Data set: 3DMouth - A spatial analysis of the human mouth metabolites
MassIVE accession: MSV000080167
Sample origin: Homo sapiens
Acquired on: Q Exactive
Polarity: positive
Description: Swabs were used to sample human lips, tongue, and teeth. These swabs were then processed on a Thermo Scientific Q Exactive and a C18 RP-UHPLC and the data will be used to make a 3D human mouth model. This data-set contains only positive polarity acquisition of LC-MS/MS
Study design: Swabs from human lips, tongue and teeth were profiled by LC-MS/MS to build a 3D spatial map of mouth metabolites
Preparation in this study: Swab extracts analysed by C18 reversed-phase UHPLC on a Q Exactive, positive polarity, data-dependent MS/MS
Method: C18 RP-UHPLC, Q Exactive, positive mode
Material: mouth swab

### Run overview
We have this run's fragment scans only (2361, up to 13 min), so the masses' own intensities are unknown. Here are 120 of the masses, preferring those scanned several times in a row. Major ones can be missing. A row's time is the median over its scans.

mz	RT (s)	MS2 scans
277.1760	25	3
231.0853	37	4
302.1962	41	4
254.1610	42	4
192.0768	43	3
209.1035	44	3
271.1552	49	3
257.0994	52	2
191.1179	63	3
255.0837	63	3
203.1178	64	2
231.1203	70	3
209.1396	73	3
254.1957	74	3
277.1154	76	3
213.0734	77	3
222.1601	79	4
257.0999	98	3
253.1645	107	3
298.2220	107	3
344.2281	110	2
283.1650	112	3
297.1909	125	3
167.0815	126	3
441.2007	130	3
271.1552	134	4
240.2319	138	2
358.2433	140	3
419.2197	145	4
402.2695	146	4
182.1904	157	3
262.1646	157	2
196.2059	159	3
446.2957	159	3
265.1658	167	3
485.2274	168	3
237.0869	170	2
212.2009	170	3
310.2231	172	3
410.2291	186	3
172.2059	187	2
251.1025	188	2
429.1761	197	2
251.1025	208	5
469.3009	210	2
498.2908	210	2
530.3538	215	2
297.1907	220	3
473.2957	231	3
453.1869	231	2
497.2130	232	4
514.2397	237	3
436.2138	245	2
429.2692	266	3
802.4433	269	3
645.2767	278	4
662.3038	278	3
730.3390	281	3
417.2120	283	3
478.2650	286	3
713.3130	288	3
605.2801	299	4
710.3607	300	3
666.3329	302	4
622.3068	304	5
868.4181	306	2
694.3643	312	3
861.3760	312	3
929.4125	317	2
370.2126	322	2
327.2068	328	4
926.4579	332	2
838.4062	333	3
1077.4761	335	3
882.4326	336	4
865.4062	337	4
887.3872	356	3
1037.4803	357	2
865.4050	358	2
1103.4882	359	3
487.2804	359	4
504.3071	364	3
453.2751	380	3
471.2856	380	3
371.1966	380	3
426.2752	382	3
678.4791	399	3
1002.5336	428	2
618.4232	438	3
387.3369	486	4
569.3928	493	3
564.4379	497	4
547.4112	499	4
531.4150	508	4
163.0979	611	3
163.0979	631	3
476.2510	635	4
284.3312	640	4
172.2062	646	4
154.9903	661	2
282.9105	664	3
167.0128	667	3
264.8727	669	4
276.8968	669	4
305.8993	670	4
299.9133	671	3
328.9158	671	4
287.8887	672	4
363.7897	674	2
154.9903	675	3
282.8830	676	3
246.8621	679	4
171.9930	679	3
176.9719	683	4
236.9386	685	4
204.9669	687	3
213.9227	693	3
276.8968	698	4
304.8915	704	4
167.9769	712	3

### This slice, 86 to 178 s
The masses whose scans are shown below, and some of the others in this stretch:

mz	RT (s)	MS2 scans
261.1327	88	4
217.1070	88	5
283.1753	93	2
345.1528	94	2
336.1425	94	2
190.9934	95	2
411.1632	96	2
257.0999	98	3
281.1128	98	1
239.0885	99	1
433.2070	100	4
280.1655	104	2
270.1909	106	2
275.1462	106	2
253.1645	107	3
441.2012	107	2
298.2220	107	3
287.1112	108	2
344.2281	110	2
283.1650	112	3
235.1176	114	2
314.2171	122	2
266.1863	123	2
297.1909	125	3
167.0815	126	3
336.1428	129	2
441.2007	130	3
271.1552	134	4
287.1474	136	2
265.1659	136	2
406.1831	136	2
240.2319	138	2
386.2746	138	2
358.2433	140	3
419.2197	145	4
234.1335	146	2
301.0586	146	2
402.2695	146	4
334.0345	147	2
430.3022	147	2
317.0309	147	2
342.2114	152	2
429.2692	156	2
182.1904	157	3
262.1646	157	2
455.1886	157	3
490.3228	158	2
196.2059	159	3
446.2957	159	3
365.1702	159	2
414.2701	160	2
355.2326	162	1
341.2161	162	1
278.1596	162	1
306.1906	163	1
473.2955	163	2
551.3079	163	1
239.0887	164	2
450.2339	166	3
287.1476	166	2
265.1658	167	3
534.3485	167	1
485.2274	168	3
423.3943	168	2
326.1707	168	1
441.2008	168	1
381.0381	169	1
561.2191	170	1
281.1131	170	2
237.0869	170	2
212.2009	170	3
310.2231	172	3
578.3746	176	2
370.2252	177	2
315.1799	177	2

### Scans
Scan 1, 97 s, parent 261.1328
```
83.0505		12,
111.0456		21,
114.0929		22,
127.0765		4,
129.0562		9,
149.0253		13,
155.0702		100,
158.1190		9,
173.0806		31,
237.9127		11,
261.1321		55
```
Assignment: Likely magnesium adduct ion: MgC12H19N3O2+. Estimated probability 0.65.

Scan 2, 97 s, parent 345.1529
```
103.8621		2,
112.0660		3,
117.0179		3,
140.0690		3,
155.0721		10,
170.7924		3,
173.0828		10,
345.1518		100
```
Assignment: Tentative composition C14H26NaO8+. Another ion of the same compound would help confirm this. Estimated probability 0.85.
Annotated peaks: m/z 173.0828 C8H13O4+; m/z 345.1518 precursor

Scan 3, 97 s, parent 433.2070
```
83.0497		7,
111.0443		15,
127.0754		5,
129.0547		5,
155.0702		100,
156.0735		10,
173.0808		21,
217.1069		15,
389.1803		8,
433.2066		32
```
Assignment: Tentatively 1,4,7,14,17,20-hexaoxacyclohexacosane-8,13,21,26-tetrone, O=C1CCCCC(=O)OCCOCCOC(=O)CCCCC(=O)OCCOCCO1 (C20H32O10, [M+H]+). Estimated probability 0.67. Class: Carboxylic acids and derivatives.
Annotated peaks: m/z 83.0497 C5H7O+; m/z 111.0443 C6H7O2+; m/z 127.0754 C7H11O2+; m/z 129.0547 C6H9O3+; m/z 173.0808 C8H13O4+; m/z 217.1069 C10H17O5+; m/z 389.1803 C18H29O9+ (C2H4O lost); m/z 433.2066 precursor
Possible structures for C20H32O10 [M+H]+ (probability): 1,4,7,14,17,20-hexaoxacyclohexacosane-8,13,21,26-tetrone, O=C1CCCCC(=O)OCCOCCOC(=O)CCCCC(=O)OCCOCCO1, p=0.67; other, p=0.33

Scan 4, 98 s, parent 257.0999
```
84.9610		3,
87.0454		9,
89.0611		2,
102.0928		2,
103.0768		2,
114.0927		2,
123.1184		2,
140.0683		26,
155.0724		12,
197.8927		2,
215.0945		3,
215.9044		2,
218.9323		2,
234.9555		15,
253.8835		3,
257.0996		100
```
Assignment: Tentative composition C10H18NaO6+. Another ion of the same compound would help confirm this.

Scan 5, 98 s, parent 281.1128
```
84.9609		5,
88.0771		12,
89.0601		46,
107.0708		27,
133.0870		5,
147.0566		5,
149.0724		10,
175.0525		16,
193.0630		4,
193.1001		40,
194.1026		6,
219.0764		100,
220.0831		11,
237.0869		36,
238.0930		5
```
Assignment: Neutral losses: C5H8O4 to 149.0724. Formula candidates: C13H17N2O5+, score 0.53. Top candidate: [M+H]+ of C13H16N2O5. If C13H17N2O5+: fragment formulas: 237.0869 C11H13N2O4+, 219.0764 C11H11N2O3+, 193.1001 C10H13N2O2+, 193.0630 C9H9N2O3+, 175.0525 C9H7N2O2+, 149.0724 C8H9N2O+, 147.0566 C8H7N2O+, 107.0708 C4H11O3+, 89.0601 C4H9O2+, 88.0771 C4H10NO+. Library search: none.

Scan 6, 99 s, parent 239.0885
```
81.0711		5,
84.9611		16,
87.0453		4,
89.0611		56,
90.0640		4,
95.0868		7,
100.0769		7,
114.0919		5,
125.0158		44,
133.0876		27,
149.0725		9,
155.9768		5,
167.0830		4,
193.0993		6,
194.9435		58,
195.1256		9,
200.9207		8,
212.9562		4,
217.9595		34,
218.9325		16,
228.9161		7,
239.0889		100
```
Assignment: Tentative composition C10H16NaO5+. Another ion of the same compound would help confirm this. Some main peaks are unassigned, so the spectrum may be mixed.

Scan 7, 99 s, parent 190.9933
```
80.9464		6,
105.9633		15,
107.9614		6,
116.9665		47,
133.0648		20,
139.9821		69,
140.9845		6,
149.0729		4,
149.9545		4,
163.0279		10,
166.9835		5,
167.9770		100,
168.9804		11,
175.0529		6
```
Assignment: Reads as inorganic or metal-containing ion. Estimated probability 0.80.

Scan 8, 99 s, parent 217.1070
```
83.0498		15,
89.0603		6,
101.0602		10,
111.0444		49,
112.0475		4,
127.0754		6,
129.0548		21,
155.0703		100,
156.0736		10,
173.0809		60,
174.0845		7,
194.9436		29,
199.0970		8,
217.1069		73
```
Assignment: Tentative composition C10H17O5+. Estimated probability 0.86.
Annotated peaks: m/z 83.0498 C5H7O+; m/z 89.0603 C4H9O2+; m/z 101.0602 C5H9O2+; m/z 111.0444 C6H7O2+; m/z 127.0754 C7H11O2+ (C3H6O3 lost); m/z 129.0548 C6H9O3+ (C4H8O2 lost); m/z 173.0809 C8H13O4+ (C2H4O lost); m/z 199.0970 C10H15O4+ (H2O lost); m/z 217.1069 precursor

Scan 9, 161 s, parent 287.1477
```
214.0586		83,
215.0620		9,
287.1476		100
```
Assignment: Tentative composition C13H20N4NaO2+. Another ion of the same compound would help confirm this. Estimated probability 0.73.
Annotated peaks: m/z 214.0586 C9H9N3NaO2+ (C4H11N lost); m/z 287.1476 precursor

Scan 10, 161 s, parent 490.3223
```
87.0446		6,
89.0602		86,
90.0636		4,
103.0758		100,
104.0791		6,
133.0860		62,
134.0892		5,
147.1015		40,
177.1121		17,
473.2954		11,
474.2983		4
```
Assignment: Likely COCCOCCOCCOCCOCCOCCOCCOCCOCCOCCO (C21H44O11, [M+NH4]+). Estimated probability 0.75. Class: Organooxygen compounds.
Annotated peaks: m/z 87.0446 C4H7O2+; m/z 89.0602 C4H9O2+; m/z 103.0758 C5H11O2+ from *CCOCCOC; m/z 147.1015 C7H15O3+ from *CCOCCOCCOC; m/z 177.1121 C8H17O4+; m/z 473.2954 C21H45O11+ (NH3 lost)
Possible structures for C21H44O11 [M+NH4]+ (probability): COCCOCCOCCOCCOCCOCCOCCOCCOCCOCCO, p=0.75; other, p=0.25

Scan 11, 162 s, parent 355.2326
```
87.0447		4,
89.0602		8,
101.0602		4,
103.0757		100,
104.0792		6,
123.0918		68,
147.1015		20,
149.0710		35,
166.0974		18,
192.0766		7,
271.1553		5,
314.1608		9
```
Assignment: Tentatively COCCOCCOCCOCCOCCOCCOCCOC (C16H34O8, [M+H]+).

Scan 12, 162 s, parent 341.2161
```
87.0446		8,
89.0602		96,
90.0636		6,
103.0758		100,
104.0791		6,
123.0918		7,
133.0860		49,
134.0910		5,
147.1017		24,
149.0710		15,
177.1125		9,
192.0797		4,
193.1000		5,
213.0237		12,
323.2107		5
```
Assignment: Tentatively COCCOCCOCCOCCOCCOCCOCCO or a related isomer (C15H32O8, [M+H]+). Estimated probability 0.52. Class: Organooxygen compounds.
Annotated peaks: m/z 87.0446 C4H7O2+; m/z 89.0602 C4H9O2+; m/z 103.0758 C5H11O2+; m/z 147.1017 C7H15O3+; m/z 177.1125 C8H17O4+; m/z 323.2107 C15H31O7+ (H2O lost)
Possible structures for C15H32O8 [M+H]+ (probability): COCCOCCOCCOCCOCCOCCOCCO, p=0.40; other, p=0.60

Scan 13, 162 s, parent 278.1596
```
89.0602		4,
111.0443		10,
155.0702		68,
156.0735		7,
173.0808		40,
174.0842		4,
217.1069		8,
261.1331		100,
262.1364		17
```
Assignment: Tentatively 1,4,7,10-tetraoxacyclohexadecane-11,16-dione, O=C1CCCCC(=O)OCCOCCOCCO1 (C12H20O6, [M+NH4]+). Estimated probability 0.61.
Annotated peaks: m/z 89.0602 C4H9O2+; m/z 111.0443 C6H7O2+; m/z 173.0808 C8H13O4+; m/z 217.1069 C10H17O5+ (C2H7NO lost); m/z 261.1331 C12H21O6+ (NH3 lost)
Possible structures for C12H20O6 [M+NH4]+ (probability): 1,4,7,10-tetraoxacyclohexadecane-11,16-dione, O=C1CCCCC(=O)OCCOCCOCCO1, p=0.61; other, p=0.39

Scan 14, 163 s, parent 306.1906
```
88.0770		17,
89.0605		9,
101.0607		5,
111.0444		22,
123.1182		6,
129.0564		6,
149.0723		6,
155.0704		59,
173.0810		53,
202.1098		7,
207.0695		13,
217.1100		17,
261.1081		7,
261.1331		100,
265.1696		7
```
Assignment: Tentative composition C14H28NO6+. This scan alone may not settle the call. Estimated probability 0.63.
Annotated peaks: m/z 89.0605 C4H9O2+; m/z 101.0607 C5H9O2+; m/z 111.0444 C6H7O2+; m/z 123.1182 C9H15+; m/z 129.0564 C6H9O3+; m/z 173.0810 C8H13O4+; m/z 202.1098 C9H16NO4+; m/z 217.1100 C10H17O5+ (C4H11NO lost); m/z 261.1331 C12H21O6+ (C2H7N lost)

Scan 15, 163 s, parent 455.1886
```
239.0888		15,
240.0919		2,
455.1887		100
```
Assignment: Tentative composition C20H32NaO10+. Another ion of the same compound would help confirm this. Estimated probability 0.73.

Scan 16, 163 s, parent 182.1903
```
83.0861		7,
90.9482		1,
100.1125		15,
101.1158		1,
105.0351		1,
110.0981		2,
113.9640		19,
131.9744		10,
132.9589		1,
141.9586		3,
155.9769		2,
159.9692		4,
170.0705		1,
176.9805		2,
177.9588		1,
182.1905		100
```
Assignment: Composition C12H24N+; not identified further.

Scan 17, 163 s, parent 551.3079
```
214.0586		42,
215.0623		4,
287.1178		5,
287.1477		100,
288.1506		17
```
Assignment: C26H40N8NaO4+; most likely C13H20N4O2 as [2M+Na]+. No structure assigned. Estimated probability 0.85. Class: Benzene and substituted derivatives. Another ion of the same compound would help confirm this.

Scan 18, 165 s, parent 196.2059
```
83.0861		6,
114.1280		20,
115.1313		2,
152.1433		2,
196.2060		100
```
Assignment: Likely N,N-Dicyclohexylmethylamine, CN(C1CCCCC1)C1CCCCC1 (C13H25N, [M+H]+). Estimated probability 0.88. Class: Organonitrogen compounds.
Annotated peaks: m/z 83.0861 C6H11+ from *C1CCCCC1; m/z 114.1280 C7H16N+ from *N(C)C1CCCCC1; m/z 152.1433 C10H18N+ (C3H8 lost); m/z 196.2060 precursor
Possible structures for C13H25N [M+H]+ (probability): N,N-Dicyclohexylmethylamine, CN(C1CCCCC1)C1CCCCC1, p=0.88; N-hept-6-enylcyclohexanamine, C=CCCCCCNC1CCCCC1, p=0.05; other, p=0.07

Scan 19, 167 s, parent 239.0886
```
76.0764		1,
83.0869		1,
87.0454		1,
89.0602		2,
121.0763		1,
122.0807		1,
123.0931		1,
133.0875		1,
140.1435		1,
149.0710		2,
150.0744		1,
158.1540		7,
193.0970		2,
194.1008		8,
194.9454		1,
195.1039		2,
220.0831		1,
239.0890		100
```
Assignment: Composition C10H16NaO5+; not identified further. Another ion of the same compound would help confirm this.

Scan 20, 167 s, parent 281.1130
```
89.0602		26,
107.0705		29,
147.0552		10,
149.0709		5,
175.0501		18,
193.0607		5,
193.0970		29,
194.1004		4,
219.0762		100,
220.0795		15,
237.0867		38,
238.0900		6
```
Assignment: Formula candidates: C13H17N2O5+, score 0.67. Top candidate: [M+H]+ of C13H16N2O5. If C13H17N2O5+: fragments: 237.0867 C11H13N2O4+, 219.0762 C11H11N2O3+, 193.0970 C10H13N2O2+, 193.0607 C9H9N2O3+, 175.0501 C9H7N2O2+, 149.0709 C8H9N2O+, 147.0552 C8H7N2O+, 107.0705 C4H11O3+, 89.0602 C4H9O2+. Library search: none.

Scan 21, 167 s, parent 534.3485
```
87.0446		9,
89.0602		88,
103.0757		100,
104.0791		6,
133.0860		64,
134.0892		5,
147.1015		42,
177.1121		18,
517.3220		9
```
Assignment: Likely COCCOCCOCCOCCOCCOCCOCCOCCOCCOCCOCCO (C23H48O12, [M+NH4]+). Estimated probability 0.77. Class: Organooxygen compounds.
Annotated peaks: m/z 87.0446 C4H7O2+; m/z 89.0602 C4H9O2+; m/z 103.0757 C5H11O2+ from *CCOCCOC; m/z 147.1015 C7H15O3+ from *CCOCCOCCOC; m/z 177.1121 C8H17O4+; m/z 517.3220 C23H49O12+ (NH3 lost)
Possible structures for C23H48O12 [M+NH4]+ (probability): COCCOCCOCCOCCOCCOCCOCCOCCOCCOCCOCCO, p=0.77; other, p=0.23

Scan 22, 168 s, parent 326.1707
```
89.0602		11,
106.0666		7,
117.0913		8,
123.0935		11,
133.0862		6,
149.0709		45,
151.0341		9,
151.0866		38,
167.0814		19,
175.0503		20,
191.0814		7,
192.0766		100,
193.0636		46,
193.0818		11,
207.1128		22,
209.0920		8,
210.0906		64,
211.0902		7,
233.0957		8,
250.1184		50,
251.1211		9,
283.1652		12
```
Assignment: Tentative composition C15H24N3O5+. Estimated probability 0.65.
Annotated peaks: m/z 89.0602 C4H9O2+; m/z 106.0666 C7H8N+; m/z 117.0913 C6H13O2+; m/z 123.0935 C7H11N2+; m/z 149.0709 C8H9N2O+; m/z 151.0341 C3H7N2O5+; m/z 151.0866 C8H11N2O+; m/z 167.0814 C8H11N2O2+; m/z 175.0503 C9H7N2O2+; m/z 191.0814 C10H11N2O2+; m/z 192.0766 C9H10N3O2+; m/z 193.0636 C9H9N2O3+; m/z 207.1128 C11H15N2O2+; m/z 209.0920 C10H13N2O3+; m/z 250.1184 C12H16N3O3+ (C3H8O2 lost); m/z 283.1652 C14H23N2O4+ (HNCO lost)

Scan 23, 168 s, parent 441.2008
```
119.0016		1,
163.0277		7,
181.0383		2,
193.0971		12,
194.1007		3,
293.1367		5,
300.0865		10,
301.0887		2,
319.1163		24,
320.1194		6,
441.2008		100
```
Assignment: Tentatively Cc1ccc(NC(=O)NC(C)c2ccccn2)cc1NC(=O)NC(C)c1ccccn1 or a related isomer (C23H26N6O2, [M+Na]+). Estimated probability 0.51. Class: Benzene and substituted derivatives. Another ion of the same compound would help confirm this.
Annotated peaks: m/z 181.0383 C9H6N2NaO+; m/z 293.1367 C15H18N4NaO+; m/z 300.0865 C15H11N5NaO+; m/z 319.1163 C16H16N4NaO2+; m/z 441.2008 precursor

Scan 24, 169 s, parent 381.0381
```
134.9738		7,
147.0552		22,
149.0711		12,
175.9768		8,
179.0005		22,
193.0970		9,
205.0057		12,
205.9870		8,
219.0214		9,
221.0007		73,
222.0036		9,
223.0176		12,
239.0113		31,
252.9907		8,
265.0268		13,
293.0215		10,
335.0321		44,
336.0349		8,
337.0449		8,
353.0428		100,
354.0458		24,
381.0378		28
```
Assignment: Reads as metal adduct ion. Estimated probability 0.66.

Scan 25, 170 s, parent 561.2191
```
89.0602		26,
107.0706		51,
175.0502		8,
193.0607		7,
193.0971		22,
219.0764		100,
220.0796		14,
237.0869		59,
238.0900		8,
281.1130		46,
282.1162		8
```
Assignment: Small ions: 107.0706 C4H11O3+, 89.0602 C4H9O2+. No formula scored well. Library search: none.

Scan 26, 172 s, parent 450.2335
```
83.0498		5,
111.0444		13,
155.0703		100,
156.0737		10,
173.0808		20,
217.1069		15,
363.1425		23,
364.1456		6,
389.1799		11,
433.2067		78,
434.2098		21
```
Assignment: Likely 1,4,7,14,17,20-hexaoxacyclohexacosane-8,13,21,26-tetrone, O=C1CCCCC(=O)OCCOCCOC(=O)CCCCC(=O)OCCOCCO1 (C20H32O10, [M+NH4]+). Estimated probability 0.73. Class: Carboxylic acids and derivatives.
Annotated peaks: m/z 83.0498 C5H7O+; m/z 111.0444 C6H7O2+; m/z 173.0808 C8H13O4+; m/z 217.1069 C10H17O5+; m/z 389.1799 C18H29O9+ (C2H7NO lost); m/z 433.2067 C20H33O10+ (NH3 lost)
Possible structures for C20H32O10 [M+NH4]+ (probability): 1,4,7,14,17,20-hexaoxacyclohexacosane-8,13,21,26-tetrone, O=C1CCCCC(=O)OCCOCCOC(=O)CCCCC(=O)OCCOCCO1, p=0.73; other, p=0.27

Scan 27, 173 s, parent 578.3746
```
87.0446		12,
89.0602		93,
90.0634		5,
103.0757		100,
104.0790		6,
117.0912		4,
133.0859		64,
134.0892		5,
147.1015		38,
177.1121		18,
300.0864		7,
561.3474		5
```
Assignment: Likely COCCOCCOCCOCCOCCOCCOCCOCCOCCOCCOCCOCCO (C25H52O13, [M+NH4]+). Estimated probability 0.70. Class: Organooxygen compounds.
Annotated peaks: m/z 87.0446 C4H7O2+; m/z 89.0602 C4H9O2+; m/z 103.0757 C5H11O2+ from *CCOCCOC; m/z 117.0912 C6H13O2+; m/z 147.1015 C7H15O3+ from *CCOCCOCCOC; m/z 177.1121 C8H17O4+; m/z 561.3474 C25H53O13+ (NH3 lost)
Possible structures for C25H52O13 [M+NH4]+ (probability): COCCOCCOCCOCCOCCOCCOCCOCCOCCOCCOCCOCCO, p=0.70; other, p=0.30

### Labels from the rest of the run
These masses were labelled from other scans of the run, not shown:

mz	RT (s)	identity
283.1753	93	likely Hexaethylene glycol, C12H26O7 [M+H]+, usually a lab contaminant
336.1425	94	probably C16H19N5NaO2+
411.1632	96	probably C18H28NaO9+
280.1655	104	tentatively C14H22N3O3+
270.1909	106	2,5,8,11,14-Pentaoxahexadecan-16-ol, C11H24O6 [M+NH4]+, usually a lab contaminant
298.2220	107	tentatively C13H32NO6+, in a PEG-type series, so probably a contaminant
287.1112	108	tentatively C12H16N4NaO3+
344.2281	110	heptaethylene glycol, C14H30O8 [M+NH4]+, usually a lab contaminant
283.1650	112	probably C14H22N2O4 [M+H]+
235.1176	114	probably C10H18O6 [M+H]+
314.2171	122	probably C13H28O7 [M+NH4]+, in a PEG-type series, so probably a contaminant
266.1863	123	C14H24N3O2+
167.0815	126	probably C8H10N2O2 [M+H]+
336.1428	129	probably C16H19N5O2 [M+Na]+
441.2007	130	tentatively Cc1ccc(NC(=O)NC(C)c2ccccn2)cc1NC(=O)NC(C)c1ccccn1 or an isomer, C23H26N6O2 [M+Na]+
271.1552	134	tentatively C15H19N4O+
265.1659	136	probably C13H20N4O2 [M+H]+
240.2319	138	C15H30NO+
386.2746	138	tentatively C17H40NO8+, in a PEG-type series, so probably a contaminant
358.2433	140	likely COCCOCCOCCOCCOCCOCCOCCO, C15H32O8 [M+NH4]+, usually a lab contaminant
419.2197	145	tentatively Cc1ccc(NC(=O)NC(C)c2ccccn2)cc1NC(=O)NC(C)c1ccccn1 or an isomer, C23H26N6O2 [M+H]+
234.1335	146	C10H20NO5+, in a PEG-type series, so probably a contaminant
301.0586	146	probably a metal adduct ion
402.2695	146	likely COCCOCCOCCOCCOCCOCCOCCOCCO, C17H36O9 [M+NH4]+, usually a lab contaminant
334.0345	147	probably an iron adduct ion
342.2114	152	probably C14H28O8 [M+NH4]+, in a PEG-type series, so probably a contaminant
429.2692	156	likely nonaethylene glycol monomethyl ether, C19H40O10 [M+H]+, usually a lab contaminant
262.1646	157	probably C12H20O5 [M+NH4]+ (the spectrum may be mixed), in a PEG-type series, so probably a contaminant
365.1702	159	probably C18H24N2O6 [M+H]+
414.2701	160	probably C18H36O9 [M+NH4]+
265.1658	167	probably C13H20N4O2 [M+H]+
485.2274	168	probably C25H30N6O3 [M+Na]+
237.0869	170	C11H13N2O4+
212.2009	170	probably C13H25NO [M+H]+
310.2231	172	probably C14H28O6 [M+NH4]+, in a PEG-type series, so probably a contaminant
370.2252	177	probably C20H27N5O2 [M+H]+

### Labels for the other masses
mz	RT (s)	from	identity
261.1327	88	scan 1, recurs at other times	probably a magnesium adduct ion (perhaps background, or a peak's tail)
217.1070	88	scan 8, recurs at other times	tentatively C10H17O5+ (perhaps background, or a peak's tail)
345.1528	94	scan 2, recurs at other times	tentatively C14H26NaO8+ (perhaps background, or a peak's tail)
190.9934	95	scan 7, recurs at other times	probably an inorganic or metal-containing ion (perhaps background, or a peak's tail)
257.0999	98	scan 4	tentatively C10H18NaO6+
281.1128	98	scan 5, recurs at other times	unlabelled (perhaps background, or a peak's tail)
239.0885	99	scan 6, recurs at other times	tentatively C10H16NaO5+ (the spectrum may be mixed) (perhaps background, or a peak's tail)
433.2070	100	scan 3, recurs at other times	tentatively 1,4,7,14,17,20-hexaoxacyclohexacosane-8,13,21,26-tetrone, C20H32O10 [M+H]+, usually a lab contaminant (perhaps background, or a peak's tail)
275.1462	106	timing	probably [M+Na]+ of the molecule that gives 270.1909 (2,5,8,11,14-Pentaoxahexadecan-16-ol), usually a lab contaminant
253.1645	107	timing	probably [M+H]+ of the molecule that gives 270.1909 (2,5,8,11,14-Pentaoxahexadecan-16-ol), usually a lab contaminant
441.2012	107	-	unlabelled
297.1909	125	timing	probably [M+H]+ of the molecule that gives 314.2171 (C13H28O7), in a PEG-type series, so probably a contaminant
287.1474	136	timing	probably [M+Na]+ of the molecule that gives 265.1659 (C13H20N4O2)
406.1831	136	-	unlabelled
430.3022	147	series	probably a PEG-type polymer or detergent, in a series with steps of C2H4O
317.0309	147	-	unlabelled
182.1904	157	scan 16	probably C12H24N+
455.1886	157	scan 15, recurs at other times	tentatively C20H32NaO10+ (perhaps background, or a peak's tail)
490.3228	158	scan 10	likely COCCOCCOCCOCCOCCOCCOCCOCCOCCOCCO, C21H44O11 [M+NH4]+, usually a lab contaminant
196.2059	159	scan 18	likely N,N-Dicyclohexylmethylamine, C13H25N [M+H]+, usually a lab contaminant
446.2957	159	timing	probably [M+NH4]+ of the molecule that gives 429.2692 (likely nonaethylene glycol monomethyl ether), usually a lab contaminant
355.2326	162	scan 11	tentatively COCCOCCOCCOCCOCCOCCOCCOC, C16H34O8 [M+H]+, usually a lab contaminant
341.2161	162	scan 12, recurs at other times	tentatively COCCOCCOCCOCCOCCOCCOCCO or an isomer, C15H32O8 [M+H]+, usually a lab contaminant (perhaps background, or a peak's tail)
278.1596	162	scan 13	tentatively 1,4,7,10-tetraoxacyclohexadecane-11,16-dione, C12H20O6 [M+NH4]+, usually a lab contaminant
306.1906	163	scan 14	tentatively C14H28NO6+, in a PEG-type series, so probably a contaminant
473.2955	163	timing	probably [M+H]+ of the molecule that gives 490.3228 (likely COCCOCCOCCOCCOCCOCCOCCOCCOCCOCCO), usually a lab contaminant
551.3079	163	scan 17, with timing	probably [2M+Na]+ of the molecule that gives 265.1658 (C13H20N4O2)
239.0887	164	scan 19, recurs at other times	probably C10H16NaO5+ (perhaps background, or a peak's tail)
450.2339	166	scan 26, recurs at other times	likely 1,4,7,14,17,20-hexaoxacyclohexacosane-8,13,21,26-tetrone, C20H32O10 [M+NH4]+, usually a lab contaminant (perhaps background, or a peak's tail)
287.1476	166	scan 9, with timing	probably [M+Na]+ of the molecule that gives 265.1658 (C13H20N4O2)
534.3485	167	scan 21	likely COCCOCCOCCOCCOCCOCCOCCOCCOCCOCCOCCO, C23H48O12 [M+NH4]+, usually a lab contaminant
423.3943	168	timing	probably [2M+H]+ of the molecule that gives 212.2009 (C13H25NO)
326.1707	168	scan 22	tentatively C15H24N3O5+
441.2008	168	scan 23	tentatively Cc1ccc(NC(=O)NC(C)c2ccccn2)cc1NC(=O)NC(C)c1ccccn1 or an isomer, C23H26N6O2 [M+Na]+
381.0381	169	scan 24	probably a metal adduct ion
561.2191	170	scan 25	unlabelled
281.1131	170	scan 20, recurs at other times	unlabelled (perhaps background, or a peak's tail)
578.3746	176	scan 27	likely COCCOCCOCCOCCOCCOCCOCCOCCOCCOCCOCCOCCO, C25H52O13 [M+NH4]+, usually a lab contaminant
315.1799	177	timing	probably [M+Na]+ of the molecule that gives 310.2231 (C14H28O6), in a PEG-type series, so probably a contaminant

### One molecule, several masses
- At 106 s, 3 masses probably come from one molecule, 2,5,8,11,14-Pentaoxahexadecan-16-ol (C11H24O6), usually a lab contaminant: 270.1909 [M+NH4]+, 253.1645 [M+H]+ and 275.1462 [M+Na]+.
- At 122 s, 2 masses probably come from one molecule, C13H28O7, in a PEG-type series, so probably a contaminant: 314.2171 [M+NH4]+ and 297.1909 [M+H]+.
- At 136 s, 2 masses probably come from one molecule, C13H20N4O2: 265.1659 [M+H]+ and 287.1474 [M+Na]+.
- At 156 s, 2 masses probably come from one molecule, likely nonaethylene glycol monomethyl ether (C19H40O10), usually a lab contaminant: 429.2692 [M+H]+ and 446.2957 [M+NH4]+.
- At 158 s, 2 masses probably come from one molecule, likely COCCOCCOCCOCCOCCOCCOCCOCCOCCOCCO (C21H44O11), usually a lab contaminant: 490.3228 [M+NH4]+ and 473.2955 [M+H]+.
- At 167 s, 3 masses probably come from one molecule, C13H20N4O2: 265.1658 [M+H]+, 287.1476 [M+Na]+ and 551.3079 [2M+Na]+.
- At 170 s, 2 masses probably come from one molecule, C13H25NO: 212.2009 [M+H]+ and 423.3943 [2M+H]+.
- At 172 s, 2 masses probably come from one molecule, C14H28O6, in a PEG-type series, so probably a contaminant: 310.2231 [M+NH4]+ and 315.1799 [M+Na]+.